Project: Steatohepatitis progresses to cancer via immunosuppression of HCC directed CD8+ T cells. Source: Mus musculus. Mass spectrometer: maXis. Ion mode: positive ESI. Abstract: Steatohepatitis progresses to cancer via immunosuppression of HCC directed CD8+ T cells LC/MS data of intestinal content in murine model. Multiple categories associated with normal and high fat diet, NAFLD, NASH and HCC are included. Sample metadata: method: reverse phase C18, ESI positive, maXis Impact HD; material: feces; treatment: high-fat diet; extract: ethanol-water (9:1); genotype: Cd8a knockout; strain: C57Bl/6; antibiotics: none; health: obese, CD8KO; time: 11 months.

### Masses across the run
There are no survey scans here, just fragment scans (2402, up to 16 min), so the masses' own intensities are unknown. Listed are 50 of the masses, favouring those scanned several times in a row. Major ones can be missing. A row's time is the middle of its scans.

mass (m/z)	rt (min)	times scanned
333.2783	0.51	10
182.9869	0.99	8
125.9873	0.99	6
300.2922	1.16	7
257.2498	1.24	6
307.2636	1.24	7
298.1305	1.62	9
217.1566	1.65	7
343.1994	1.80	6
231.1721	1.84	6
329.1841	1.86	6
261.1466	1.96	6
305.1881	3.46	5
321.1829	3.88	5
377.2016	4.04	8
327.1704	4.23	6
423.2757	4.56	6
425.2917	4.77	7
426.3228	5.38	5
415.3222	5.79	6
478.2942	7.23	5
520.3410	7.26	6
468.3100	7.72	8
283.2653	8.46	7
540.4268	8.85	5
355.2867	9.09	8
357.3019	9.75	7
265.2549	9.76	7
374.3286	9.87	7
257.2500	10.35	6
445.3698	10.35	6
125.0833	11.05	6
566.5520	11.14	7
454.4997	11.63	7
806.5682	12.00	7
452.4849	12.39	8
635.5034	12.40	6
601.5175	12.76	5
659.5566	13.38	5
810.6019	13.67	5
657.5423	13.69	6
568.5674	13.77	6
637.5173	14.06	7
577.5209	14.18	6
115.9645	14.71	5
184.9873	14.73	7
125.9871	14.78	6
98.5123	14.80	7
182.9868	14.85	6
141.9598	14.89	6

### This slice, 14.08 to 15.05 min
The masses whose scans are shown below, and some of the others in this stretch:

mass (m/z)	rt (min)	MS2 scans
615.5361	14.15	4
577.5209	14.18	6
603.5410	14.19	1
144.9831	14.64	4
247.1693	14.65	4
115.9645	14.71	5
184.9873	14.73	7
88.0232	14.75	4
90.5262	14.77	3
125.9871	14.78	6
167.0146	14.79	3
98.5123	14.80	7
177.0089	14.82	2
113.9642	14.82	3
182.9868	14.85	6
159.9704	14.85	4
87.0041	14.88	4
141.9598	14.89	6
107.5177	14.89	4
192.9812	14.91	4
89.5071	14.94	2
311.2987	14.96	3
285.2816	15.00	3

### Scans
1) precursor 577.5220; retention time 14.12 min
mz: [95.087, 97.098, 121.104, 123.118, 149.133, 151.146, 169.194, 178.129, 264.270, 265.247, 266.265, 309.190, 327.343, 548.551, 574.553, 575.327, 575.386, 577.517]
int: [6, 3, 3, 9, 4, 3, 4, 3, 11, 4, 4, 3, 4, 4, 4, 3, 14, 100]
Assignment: Ion formula probably C37H69O4+. A better scan would help confirm this.

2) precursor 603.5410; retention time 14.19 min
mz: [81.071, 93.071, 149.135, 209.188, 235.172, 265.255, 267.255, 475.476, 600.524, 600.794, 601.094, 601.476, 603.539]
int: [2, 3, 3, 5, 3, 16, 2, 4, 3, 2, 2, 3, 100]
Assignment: Ion formula probably C39H71O4+. A better scan would help confirm this. (p = 0.58).
Fragment ions: 81.071 C6H9+; 93.071 C7H9+; 149.135 C11H17+; 235.172 C15H23O2+; 265.255 C18H33O+; 603.539 C39H71O4+ precursor

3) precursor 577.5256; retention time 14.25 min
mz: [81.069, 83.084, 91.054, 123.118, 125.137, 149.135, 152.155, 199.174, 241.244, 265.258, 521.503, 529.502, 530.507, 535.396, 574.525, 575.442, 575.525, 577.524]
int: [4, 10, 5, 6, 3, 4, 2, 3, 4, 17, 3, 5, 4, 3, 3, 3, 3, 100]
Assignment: Ion formula probably C37H69O4+. A better scan would help confirm this.

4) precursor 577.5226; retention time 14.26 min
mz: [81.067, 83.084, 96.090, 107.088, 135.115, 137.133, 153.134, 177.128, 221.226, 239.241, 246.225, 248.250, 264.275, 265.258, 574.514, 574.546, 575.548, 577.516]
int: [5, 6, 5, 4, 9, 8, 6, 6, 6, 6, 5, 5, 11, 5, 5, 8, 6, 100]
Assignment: Ion formula probably C37H69O4+. A better scan would help confirm this.

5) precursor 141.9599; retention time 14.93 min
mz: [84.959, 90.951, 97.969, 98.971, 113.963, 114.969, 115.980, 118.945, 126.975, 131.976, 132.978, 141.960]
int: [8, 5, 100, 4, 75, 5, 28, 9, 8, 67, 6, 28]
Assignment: Reads as inorganic or metal-containing ion. (p = 0.80)

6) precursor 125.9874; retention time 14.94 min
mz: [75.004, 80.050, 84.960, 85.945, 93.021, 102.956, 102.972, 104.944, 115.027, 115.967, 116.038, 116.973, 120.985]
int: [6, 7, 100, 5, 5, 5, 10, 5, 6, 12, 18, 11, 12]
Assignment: Probably not a sample metabolite as such: calcium adduct ion, CaC3H4NO2+. (p = 0.59)

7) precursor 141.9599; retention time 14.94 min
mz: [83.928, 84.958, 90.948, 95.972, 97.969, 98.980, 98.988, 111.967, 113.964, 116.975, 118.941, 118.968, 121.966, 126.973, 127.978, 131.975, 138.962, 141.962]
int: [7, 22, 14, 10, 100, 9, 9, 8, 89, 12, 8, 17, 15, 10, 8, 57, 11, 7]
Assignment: Reads as inorganic or metal-containing ion. A better scan would help confirm this. (p = 0.78)

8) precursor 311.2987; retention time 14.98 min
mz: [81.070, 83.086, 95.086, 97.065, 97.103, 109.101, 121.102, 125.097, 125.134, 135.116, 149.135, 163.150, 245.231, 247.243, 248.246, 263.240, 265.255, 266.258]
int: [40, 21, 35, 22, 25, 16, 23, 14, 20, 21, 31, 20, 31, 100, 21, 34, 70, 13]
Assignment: Probably FA 18:1 ethyl ester, C20H38O2, as [M+H]+. A better scan would help confirm this. (p = 0.71).
Fragment ions: 81.070 C6H9+; 83.086 C6H11+; 95.086 C7H11+; 97.065 C6H9O+; 97.103 C7H13+; 109.101 C8H13+; 121.102 C9H13+; 125.097 C8H13O+; 125.134 C9H17+; 135.116 C10H15+; 149.135 C11H17+; 163.150 C12H19+; 247.243 C18H31+; 263.240 C18H31O+; 265.255 C18H33O+ loss of C2H6O

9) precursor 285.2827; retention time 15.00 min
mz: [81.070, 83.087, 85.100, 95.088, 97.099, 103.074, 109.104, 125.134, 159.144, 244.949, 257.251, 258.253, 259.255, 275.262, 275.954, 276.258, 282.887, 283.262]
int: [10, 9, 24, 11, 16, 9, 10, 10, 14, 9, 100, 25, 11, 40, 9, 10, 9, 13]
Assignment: Tentatively ethyl hexadecanoate, CCCCCCCCCCCCCCCC(=O)OCC or a related isomer (C18H36O2, [M+H]+). A better scan would help confirm this. (p = 0.50).
Fragment ions: 81.070 C6H9+; 83.087 C6H11+; 85.100 C6H13+; 95.088 C7H11+; 125.134 C9H17+; 257.251 C16H33O2+ loss of C2H4

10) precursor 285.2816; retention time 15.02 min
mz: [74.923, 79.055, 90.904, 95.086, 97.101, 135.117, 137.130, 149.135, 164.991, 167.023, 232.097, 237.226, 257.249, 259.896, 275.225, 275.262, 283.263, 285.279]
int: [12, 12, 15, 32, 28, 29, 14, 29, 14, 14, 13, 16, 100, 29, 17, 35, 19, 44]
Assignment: Ion formula C18H37O2+; adduct and structure open. A better scan would help confirm this.

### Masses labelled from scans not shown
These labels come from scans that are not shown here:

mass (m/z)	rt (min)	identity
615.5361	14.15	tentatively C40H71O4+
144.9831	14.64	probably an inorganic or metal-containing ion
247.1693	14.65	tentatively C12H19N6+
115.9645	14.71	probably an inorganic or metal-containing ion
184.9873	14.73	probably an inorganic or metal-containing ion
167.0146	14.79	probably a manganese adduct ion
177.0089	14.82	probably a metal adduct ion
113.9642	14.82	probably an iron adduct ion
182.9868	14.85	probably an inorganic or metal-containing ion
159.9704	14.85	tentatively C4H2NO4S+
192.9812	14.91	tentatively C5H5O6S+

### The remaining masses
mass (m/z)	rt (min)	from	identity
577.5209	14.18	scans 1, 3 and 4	tentatively C37H69O4+
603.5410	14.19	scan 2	tentatively C39H71O4+
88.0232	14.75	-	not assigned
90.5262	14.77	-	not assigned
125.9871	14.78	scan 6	probably a calcium adduct ion
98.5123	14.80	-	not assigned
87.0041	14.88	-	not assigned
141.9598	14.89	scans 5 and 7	probably an inorganic or metal-containing ion
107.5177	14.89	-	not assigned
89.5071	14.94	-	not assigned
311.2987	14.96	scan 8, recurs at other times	likely FA 18:1 ethyl ester, C20H38O2 [M+H]+ (perhaps background, or a peak's tail)
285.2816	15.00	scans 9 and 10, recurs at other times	tentatively ethyl hexadecanoate or an isomer, C18H36O2 [M+H]+ (perhaps background, or a peak's tail)